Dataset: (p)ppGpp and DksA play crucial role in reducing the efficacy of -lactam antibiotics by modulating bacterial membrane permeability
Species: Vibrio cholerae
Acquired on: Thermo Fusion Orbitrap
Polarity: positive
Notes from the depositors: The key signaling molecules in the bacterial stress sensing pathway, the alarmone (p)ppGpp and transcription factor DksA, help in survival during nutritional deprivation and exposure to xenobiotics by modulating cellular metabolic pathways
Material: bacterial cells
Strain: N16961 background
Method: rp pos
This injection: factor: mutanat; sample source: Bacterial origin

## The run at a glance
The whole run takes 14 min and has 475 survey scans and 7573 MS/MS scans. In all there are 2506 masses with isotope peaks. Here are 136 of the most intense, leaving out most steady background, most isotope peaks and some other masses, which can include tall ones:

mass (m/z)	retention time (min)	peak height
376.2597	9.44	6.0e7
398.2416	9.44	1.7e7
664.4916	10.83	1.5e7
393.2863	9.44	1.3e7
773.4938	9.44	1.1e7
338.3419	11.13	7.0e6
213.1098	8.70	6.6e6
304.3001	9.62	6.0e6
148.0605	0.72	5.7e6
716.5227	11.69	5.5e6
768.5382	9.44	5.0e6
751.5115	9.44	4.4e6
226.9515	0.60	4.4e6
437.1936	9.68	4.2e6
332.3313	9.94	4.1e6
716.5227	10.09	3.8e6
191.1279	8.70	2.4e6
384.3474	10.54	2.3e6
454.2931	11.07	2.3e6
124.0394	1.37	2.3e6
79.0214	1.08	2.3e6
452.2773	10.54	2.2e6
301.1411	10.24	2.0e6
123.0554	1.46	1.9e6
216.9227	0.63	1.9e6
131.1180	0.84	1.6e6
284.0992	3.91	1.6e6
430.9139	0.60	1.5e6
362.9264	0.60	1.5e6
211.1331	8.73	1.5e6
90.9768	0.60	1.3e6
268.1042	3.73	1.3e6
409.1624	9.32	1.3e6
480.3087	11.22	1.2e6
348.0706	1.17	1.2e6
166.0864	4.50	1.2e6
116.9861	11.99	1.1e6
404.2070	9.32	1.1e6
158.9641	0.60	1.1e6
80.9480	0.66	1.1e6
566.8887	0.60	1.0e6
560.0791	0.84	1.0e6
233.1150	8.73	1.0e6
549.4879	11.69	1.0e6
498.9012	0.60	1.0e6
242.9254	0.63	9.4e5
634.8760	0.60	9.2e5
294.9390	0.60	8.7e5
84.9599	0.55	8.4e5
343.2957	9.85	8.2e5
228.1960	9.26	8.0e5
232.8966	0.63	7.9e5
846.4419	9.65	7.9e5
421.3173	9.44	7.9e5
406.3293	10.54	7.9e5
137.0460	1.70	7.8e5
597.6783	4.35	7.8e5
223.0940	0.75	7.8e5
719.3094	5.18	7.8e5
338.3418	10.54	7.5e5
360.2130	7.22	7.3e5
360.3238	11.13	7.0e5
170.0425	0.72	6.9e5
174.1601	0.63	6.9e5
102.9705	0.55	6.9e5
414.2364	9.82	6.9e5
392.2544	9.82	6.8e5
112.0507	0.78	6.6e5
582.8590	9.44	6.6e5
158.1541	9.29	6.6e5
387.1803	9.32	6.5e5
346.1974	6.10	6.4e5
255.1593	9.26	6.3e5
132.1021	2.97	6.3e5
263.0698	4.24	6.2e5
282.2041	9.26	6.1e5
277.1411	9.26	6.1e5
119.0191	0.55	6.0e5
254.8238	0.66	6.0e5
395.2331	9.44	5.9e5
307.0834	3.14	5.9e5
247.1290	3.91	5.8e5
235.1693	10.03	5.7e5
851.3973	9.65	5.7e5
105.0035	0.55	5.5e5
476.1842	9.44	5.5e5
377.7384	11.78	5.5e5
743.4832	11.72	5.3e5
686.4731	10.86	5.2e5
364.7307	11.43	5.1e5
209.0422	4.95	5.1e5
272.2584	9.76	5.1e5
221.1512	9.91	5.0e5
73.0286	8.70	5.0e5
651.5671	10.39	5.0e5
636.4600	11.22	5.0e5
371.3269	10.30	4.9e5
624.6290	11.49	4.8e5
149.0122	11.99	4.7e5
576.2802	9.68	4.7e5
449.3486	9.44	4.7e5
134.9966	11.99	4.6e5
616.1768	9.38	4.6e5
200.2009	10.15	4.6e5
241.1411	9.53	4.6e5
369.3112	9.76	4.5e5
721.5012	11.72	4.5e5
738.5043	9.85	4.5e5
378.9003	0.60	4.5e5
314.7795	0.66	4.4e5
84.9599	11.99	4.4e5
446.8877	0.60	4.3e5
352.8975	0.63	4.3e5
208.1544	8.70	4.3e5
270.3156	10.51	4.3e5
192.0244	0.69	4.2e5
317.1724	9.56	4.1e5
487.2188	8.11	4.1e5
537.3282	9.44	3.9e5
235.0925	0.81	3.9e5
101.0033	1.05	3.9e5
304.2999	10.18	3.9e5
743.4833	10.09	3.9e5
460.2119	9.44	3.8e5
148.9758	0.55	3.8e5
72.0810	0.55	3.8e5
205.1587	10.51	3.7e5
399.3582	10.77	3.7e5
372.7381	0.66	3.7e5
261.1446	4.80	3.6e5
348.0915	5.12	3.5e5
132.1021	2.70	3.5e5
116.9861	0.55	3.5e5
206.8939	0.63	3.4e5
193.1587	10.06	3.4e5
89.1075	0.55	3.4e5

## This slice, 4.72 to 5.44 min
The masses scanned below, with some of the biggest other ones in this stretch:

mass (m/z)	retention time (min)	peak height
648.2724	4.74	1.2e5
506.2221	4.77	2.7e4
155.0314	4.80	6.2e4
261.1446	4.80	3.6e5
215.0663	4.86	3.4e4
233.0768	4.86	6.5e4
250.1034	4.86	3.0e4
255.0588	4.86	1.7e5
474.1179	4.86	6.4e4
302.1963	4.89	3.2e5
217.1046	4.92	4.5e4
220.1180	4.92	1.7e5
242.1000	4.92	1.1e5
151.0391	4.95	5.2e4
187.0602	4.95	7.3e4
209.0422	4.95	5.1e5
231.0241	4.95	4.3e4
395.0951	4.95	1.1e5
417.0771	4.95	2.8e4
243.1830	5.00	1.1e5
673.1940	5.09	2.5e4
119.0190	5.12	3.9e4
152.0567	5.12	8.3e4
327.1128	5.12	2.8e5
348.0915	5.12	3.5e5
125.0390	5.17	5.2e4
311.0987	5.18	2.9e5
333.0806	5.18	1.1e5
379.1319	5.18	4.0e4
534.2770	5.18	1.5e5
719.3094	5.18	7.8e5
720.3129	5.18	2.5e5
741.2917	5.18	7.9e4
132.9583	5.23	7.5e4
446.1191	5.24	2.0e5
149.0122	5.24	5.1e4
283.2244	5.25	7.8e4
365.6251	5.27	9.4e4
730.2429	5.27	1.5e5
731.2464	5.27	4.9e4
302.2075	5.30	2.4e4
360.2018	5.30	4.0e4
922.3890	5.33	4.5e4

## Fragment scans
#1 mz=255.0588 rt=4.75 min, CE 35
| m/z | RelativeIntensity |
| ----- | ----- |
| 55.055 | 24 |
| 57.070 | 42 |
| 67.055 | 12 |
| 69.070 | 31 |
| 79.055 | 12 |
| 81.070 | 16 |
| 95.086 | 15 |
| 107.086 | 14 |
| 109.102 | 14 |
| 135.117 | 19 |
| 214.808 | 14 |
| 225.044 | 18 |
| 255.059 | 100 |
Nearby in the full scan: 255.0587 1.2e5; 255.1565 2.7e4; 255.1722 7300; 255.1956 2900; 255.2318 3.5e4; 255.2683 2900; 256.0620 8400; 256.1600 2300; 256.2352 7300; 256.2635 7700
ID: Ion formula C8H12N2NaO6+; adduct and structure open. Likely class: Carboxylic acids and derivatives. This ion alone may not settle the call.
Peak assignments: m/z 255.059 precursor; m/z 95.086 C7H11+ (CHN2NaO6 lost); m/z 81.070 C6H9+ (C2H3N2NaO6 lost); m/z 79.055 C6H7+ (C2H5N2NaO6 lost); m/z 69.070 C5H9+ (C3H3N2NaO6 lost); m/z 67.055 C5H7+ (C3H5N2NaO6 lost); m/z 57.070 C4H9+ (C4H3N2NaO6 lost); m/z 55.055 C4H7+

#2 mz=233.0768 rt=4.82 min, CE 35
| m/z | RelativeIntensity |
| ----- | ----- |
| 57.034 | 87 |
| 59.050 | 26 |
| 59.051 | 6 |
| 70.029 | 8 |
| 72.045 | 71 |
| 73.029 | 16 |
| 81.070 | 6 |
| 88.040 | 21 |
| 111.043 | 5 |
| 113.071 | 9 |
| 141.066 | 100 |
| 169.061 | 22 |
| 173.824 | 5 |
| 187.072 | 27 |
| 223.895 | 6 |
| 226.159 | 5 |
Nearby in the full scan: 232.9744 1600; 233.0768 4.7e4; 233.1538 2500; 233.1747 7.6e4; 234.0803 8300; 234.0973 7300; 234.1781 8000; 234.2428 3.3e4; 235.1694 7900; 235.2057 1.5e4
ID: Comes out with scan 1, and the two masses fit one molecule, C8H12N2O6, as [M+Na]+ there and [M+H]+ here. Tentatively CC(NC(=O)C(=O)NC(C)C(=O)O)C(=O)O (C8H12N2O6, [M+H]+). The spectrum may be mixed.
Possible structures for C8H12N2O6 [M+H]+ (probability): CC(NC(=O)C(=O)NC(C)C(=O)O)C(=O)O 0.64; not listed 0.36
Peak assignments: m/z 187.072 C7H11N2O4+ (CH2O2 lost); m/z 169.061 C7H9N2O3+ (CH2O2 + H2O lost); m/z 141.066 C6H9N2O2+ (C2H4O4 lost); m/z 113.071 C5H9N2O+ (C3H4O5 lost); m/z 88.040 C3H6NO2+ (C5H7NO4 lost); m/z 81.070 C6H9+ (C2H4N2O6 lost); m/z 73.029 C3H5O2+ (C5H8N2O4 lost); m/z 72.045 C3H6NO+ (C5H7NO5 lost); m/z 70.029 C3H4NO+ (C5H9NO5 lost); m/z 59.050 C3H7O+ (C5H6N2O5 lost); m/z 57.034 C3H5O+ (C5H8N2O5 lost)

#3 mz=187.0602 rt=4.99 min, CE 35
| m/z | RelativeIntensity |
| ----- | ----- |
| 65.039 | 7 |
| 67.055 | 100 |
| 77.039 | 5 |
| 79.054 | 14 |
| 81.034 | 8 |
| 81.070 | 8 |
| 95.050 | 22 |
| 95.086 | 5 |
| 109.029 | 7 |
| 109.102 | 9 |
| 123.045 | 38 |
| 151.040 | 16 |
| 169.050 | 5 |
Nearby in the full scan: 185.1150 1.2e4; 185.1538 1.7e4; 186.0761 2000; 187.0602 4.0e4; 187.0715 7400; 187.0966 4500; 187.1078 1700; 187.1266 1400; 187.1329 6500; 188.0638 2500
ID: Likely formula C8H10O5 ([M+H]+, ion C8H11O5+).
Possible structures for C8H10O5 [M+H]+ (probability): Endothall, O=C(O)C1C2CCC(O2)C1C(=O)O 0.35; 2-hydroxy-3-(2-methylidenecyclopropyl)butanedioic acid, C=C1CC1C(C(=O)O)C(O)C(=O)O 0.05; 3-(2-hydroxy-4-methyl-5-oxo-2H-furan-3-yl)propanoic acid, CC1=C(CCC(=O)O)C(O)OC1=O 0.04; not listed 0.56
Peak assignments: m/z 169.050 C8H9O4+ (H2O lost); m/z 151.040 C8H7O3+ (2 H2O lost); m/z 123.045 C7H7O2+ (CH2O2 + H2O lost); m/z 109.029 C6H5O2+ (C2H6O3 lost); m/z 95.050 C6H7O+ (C2H4O4 lost); m/z 81.070 C6H9+ (C2H2O5 lost); m/z 81.034 C5H5O+ (C3H6O4 lost); m/z 79.054 C6H7+ (C2H4O5 lost); m/z 77.039 C6H5+ (C2H6O5 lost); m/z 67.055 C5H7+ (C3H4O5 lost); m/z 65.039 C5H5+ (C3H6O5 lost)

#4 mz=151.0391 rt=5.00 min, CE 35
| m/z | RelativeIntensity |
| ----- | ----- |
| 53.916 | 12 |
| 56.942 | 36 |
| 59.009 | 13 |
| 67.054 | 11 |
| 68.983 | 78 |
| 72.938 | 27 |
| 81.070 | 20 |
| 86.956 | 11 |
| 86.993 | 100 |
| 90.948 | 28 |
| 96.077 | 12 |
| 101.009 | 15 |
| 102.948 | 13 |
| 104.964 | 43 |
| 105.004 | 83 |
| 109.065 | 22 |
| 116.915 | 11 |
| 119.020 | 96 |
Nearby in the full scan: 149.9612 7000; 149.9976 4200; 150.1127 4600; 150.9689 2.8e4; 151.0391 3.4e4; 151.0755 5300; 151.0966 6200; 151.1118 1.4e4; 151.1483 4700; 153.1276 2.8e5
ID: Ion formula C8H7O3+; adduct and structure open. This ion alone may not settle the call. Some main peaks are unassigned, so the spectrum may be mixed. The spectrum may be mixed.

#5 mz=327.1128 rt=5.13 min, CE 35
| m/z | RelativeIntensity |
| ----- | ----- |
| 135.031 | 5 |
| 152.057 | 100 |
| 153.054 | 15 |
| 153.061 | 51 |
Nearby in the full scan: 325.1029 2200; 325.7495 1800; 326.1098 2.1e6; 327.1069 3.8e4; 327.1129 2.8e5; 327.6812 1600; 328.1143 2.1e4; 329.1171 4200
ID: Best ion formula, uncertain: C12H16N5O6+. The selected precursor is its M+1 isotope peak.

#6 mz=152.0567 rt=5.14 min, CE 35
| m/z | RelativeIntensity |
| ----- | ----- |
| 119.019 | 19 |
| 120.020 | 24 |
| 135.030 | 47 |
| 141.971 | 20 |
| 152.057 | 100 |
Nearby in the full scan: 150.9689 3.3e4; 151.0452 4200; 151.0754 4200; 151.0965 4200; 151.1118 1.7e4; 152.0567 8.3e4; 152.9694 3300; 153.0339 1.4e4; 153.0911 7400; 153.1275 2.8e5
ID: Ion formula C5H6N5O+; adduct and structure open.

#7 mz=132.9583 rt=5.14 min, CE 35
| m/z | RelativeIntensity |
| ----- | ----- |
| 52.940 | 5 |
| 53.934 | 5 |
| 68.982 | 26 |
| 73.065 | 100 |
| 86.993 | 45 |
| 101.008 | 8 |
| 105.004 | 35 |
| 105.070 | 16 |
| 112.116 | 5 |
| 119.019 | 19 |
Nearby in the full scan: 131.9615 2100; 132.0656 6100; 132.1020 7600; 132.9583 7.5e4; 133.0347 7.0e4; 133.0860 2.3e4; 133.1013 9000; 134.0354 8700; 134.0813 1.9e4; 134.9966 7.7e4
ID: No confident match or formula. The spectrum may be mixed.

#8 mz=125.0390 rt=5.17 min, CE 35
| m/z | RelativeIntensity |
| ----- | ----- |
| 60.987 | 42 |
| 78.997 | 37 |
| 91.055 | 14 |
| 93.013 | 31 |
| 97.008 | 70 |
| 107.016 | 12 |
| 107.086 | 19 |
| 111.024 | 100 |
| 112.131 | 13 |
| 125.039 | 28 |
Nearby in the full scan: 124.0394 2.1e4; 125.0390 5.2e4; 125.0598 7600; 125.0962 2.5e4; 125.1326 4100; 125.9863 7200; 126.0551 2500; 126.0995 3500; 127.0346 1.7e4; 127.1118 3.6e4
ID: Reads as aluminium adduct ion (AlC2H10O4+).

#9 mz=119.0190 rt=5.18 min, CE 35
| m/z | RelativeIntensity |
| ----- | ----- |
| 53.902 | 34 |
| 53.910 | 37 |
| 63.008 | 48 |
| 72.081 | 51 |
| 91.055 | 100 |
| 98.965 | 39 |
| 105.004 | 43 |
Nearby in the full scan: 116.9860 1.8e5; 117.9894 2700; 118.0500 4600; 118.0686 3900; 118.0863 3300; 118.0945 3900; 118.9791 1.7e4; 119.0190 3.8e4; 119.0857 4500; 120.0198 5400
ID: Reads as magnesium adduct ion (MgC2H7O4+). A better scan would help confirm this.

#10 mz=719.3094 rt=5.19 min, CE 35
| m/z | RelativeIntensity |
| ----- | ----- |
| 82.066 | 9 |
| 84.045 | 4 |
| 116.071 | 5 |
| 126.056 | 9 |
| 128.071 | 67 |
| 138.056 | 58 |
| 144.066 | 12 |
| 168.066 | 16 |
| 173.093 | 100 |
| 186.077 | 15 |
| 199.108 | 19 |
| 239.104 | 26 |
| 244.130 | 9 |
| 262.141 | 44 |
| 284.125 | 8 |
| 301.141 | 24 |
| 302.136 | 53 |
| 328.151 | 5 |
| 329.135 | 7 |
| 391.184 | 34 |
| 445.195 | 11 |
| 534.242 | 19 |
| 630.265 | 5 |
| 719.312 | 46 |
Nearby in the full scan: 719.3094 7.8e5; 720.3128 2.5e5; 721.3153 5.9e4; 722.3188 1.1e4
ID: Likely formula C29H46N6O15 ([M+H]+, ion C29H47N6O15+).
Possible structures (probability): CC(=O)NC1C(O)OC(CO)C(O)C1OC(C)C(=O)NC(C)C(=O)NC(CCC(=O)NC(CCCC(N)C(=O)O)C(=O)NC(C)C(=O)O)C(=O)O as [M+H-H2O]+ 0.06; CC(=O)NC1C2OCC(O2)C(O)C1OC(C)C(=O)NC(C)C(=O)NC(CCC(=O)NC(CCCC(N)C(=O)O)C(=O)NC(C)C(=O)O)C(=O)O as [M+H]+ (in silico) 0.06; CC(=O)NC1C2OCC(O2)C(O)C1OC(C)C(=O)NC(C)C(=O)NC(CCC(=O)O)C(=O)NC(CCCC(N)C(=O)O)C(=O)NC(C)C(=O)O as [M+H]+ 0.03; not listed 0.85
Peak assignments: m/z 719.312 precursor; m/z 630.265 C26H40N5O13+ (C3H7NO2 lost); m/z 329.135 C14H21N2O7+; m/z 328.151 C14H22N3O6+; m/z 302.136 C12H20N3O6+; m/z 301.141 C13H21N2O6+; m/z 284.125 C12H18N3O5+; m/z 262.141 C10H20N3O5+; m/z 244.130 C10H18N3O4+; m/z 239.104 C11H15N2O4+; m/z 199.108 C9H15N2O3+; m/z 186.077 C8H12NO4+; m/z 173.093 C7H13N2O3+; m/z 168.066 C8H10NO3+; m/z 144.066 C6H10NO3+; m/z 138.056 C7H8NO2+; m/z 128.071 C6H10NO2+; m/z 126.056 C6H8NO2+; m/z 116.071 C5H10NO2+; m/z 84.045 C4H6NO+; m/z 82.066 C5H8N+

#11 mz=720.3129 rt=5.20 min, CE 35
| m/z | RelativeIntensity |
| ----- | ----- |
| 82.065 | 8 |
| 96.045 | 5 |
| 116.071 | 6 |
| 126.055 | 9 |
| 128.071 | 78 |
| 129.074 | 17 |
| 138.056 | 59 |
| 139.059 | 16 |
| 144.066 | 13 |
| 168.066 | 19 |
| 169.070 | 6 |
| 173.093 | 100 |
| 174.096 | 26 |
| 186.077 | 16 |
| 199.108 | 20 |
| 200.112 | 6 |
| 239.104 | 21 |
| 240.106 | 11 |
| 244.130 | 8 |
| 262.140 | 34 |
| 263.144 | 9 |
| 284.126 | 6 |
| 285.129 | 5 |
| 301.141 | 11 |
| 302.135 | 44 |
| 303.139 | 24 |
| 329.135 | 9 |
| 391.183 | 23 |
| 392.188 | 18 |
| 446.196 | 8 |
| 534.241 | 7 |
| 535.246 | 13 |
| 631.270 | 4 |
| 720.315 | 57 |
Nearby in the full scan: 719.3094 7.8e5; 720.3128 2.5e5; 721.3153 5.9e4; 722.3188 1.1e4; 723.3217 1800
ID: Likely formula C29H46N6O15 ([M+H]+, ion C29H47N6O15+). The selected precursor is its M+1 isotope peak.

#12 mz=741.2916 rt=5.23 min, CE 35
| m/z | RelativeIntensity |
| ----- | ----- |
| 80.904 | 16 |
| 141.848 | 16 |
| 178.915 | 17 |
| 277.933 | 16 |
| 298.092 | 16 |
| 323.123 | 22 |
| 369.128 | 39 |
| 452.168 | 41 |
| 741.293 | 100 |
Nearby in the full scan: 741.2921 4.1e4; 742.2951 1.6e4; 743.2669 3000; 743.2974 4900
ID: Appears at about the same time as scan 10, and together they fit one molecule, C29H46N6O15, as [M+H]+ there and [M+Na]+ here. So this ion is probably C29H46N6NaO15+.
Peak assignments: m/z 741.293 precursor; m/z 452.168 C20H26N3O9+; m/z 323.123 C13H20N2NaO6+

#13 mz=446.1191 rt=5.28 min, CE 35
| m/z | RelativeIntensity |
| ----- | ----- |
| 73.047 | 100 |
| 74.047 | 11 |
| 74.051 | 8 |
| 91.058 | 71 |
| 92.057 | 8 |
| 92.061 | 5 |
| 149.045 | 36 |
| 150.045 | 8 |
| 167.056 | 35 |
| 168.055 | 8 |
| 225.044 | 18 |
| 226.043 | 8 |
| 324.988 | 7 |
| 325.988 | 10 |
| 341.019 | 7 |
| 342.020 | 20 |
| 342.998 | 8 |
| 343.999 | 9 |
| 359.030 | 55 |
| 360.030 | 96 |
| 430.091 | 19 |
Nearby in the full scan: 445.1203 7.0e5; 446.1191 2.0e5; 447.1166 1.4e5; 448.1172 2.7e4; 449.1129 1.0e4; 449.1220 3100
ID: Reads as siloxane background ion.

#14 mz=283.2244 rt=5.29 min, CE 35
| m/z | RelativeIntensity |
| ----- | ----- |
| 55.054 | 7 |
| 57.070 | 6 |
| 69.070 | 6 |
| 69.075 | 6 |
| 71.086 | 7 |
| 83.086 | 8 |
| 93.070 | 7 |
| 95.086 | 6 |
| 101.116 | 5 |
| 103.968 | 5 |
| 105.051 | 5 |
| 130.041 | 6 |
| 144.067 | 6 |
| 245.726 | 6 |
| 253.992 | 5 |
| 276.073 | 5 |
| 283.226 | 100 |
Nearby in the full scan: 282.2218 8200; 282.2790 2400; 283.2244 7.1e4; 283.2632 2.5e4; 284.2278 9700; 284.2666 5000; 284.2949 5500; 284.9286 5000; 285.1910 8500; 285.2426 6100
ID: Ion formula C15H32NaO3+; adduct and structure open. This ion alone may not settle the call.

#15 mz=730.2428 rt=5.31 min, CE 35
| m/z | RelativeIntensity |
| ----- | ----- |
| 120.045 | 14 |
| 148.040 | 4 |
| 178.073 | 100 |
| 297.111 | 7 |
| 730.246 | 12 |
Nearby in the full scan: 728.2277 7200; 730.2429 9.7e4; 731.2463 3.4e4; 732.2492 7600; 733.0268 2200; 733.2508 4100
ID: Best ion formula, uncertain: C30H36N9O13+. Likely class: Carboxylic acids and derivatives.
Peak assignments: m/z 730.246 precursor; m/z 178.073 C7H8N5O+; m/z 148.040 C8H6NO2+; m/z 120.045 C7H6NO+

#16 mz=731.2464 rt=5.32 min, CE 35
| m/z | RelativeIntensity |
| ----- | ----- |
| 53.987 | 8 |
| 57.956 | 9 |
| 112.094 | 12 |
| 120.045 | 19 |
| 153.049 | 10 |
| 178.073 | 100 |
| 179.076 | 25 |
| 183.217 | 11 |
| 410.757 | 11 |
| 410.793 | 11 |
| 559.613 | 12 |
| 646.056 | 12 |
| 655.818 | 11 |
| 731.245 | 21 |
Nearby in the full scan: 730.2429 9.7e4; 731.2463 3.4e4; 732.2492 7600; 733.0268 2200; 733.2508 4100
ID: Best ion formula, uncertain: C30H36N9O13+. The selected precursor is its M+1 isotope peak.

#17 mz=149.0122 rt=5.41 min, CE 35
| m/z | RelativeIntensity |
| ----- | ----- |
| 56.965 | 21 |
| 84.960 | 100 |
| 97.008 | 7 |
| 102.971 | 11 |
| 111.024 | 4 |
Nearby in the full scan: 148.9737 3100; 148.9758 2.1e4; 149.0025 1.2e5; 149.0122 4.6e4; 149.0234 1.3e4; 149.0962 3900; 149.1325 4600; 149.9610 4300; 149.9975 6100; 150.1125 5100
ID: Reads as calcium adduct ion (CaC3H9O4+). The spectrum may be mixed.

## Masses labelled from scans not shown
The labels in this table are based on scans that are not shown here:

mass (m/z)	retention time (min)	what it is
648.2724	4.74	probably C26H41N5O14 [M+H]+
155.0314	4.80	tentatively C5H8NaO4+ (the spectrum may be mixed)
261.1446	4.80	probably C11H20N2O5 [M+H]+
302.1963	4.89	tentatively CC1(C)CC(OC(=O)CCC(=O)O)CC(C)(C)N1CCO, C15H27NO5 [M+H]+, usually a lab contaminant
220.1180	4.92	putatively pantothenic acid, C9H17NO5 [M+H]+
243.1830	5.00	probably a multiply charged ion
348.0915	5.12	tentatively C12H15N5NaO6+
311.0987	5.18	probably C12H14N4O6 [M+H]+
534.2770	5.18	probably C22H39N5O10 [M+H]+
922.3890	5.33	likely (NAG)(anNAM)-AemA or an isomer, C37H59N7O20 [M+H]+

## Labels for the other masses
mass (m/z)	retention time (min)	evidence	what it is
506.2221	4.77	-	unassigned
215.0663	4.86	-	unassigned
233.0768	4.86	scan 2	tentatively CC(NC(=O)C(=O)NC(C)C(=O)O)C(=O)O, C8H12N2O6 [M+H]+ (the spectrum may be mixed)
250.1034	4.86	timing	probably [M+NH4]+ of the molecule that gives 233.0768 (tentatively CC(NC(=O)C(=O)NC(C)C(=O)O)C(=O)O)
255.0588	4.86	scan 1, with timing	probably [M+Na]+ of the molecule that gives 233.0768 (tentatively CC(NC(=O)C(=O)NC(C)C(=O)O)C(=O)O)
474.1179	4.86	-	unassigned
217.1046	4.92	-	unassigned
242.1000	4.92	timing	probably [M+Na]+ of the molecule that gives 220.1180 (putatively pantothenic acid)
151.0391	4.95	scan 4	probably C8H7O3+ (the spectrum may be mixed)
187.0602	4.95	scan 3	probably C8H10O5 [M+H]+
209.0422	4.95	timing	probably [M+Na]+ of the molecule that gives 187.0602 (C8H10O5)
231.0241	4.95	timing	probably [M+2Na-H]+ of the molecule that gives 187.0602 (C8H10O5)
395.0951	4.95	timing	probably [2M+Na]+ of the molecule that gives 187.0602 (C8H10O5)
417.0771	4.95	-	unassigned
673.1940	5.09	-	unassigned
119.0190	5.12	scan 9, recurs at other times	probably a magnesium adduct ion (perhaps background, or a peak's tail)
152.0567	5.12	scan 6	probably C5H6N5O+
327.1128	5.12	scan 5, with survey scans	probably an isotope peak of 326.1098
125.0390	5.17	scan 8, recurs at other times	probably an aluminium adduct ion (perhaps background, or a peak's tail)
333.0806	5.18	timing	probably [M+Na]+ of the molecule that gives 311.0987 (C12H14N4O6)
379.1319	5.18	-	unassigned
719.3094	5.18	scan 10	probably C29H46N6O15 [M+H]+
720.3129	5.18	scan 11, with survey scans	probably an isotope peak of 719.3094
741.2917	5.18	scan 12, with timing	probably [M+Na]+ of the molecule that gives 719.3094 (C29H46N6O15)
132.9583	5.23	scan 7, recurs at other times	unassigned (perhaps background, or a peak's tail)
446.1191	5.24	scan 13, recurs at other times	probably a siloxane background ion (perhaps background, or a peak's tail)
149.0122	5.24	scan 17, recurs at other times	probably a calcium adduct ion (perhaps background, or a peak's tail)
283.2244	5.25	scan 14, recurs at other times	probably C15H32NaO3+ (perhaps background, or a peak's tail)
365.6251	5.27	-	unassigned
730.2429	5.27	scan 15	tentatively C30H36N9O13+
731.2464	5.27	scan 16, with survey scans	probably an isotope peak of 730.2429
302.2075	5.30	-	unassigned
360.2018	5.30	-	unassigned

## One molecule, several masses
- At 4.86 min, 3 masses probably come from one molecule, tentatively CC(NC(=O)C(=O)NC(C)C(=O)O)C(=O)O (C8H12N2O6): 233.0768 [M+H]+, 255.0588 [M+Na]+ and 250.1034 [M+NH4]+.
- At 4.92 min, 2 masses probably come from one molecule, putatively pantothenic acid (C9H17NO5): 220.1180 [M+H]+ and 242.1000 [M+Na]+.
- At 4.95 min, 4 masses probably come from one molecule, C8H10O5: 187.0602 [M+H]+, 209.0422 [M+Na]+, 231.0241 [M+2Na-H]+ and 395.0951 [2M+Na]+.
- At 5.18 min, 2 masses probably come from one molecule, C29H46N6O15: 719.3094 [M+H]+ and 741.2917 [M+Na]+.
- At 5.18 min, 2 masses probably come from one molecule, C12H14N4O6: 311.0987 [M+H]+ and 333.0806 [M+Na]+.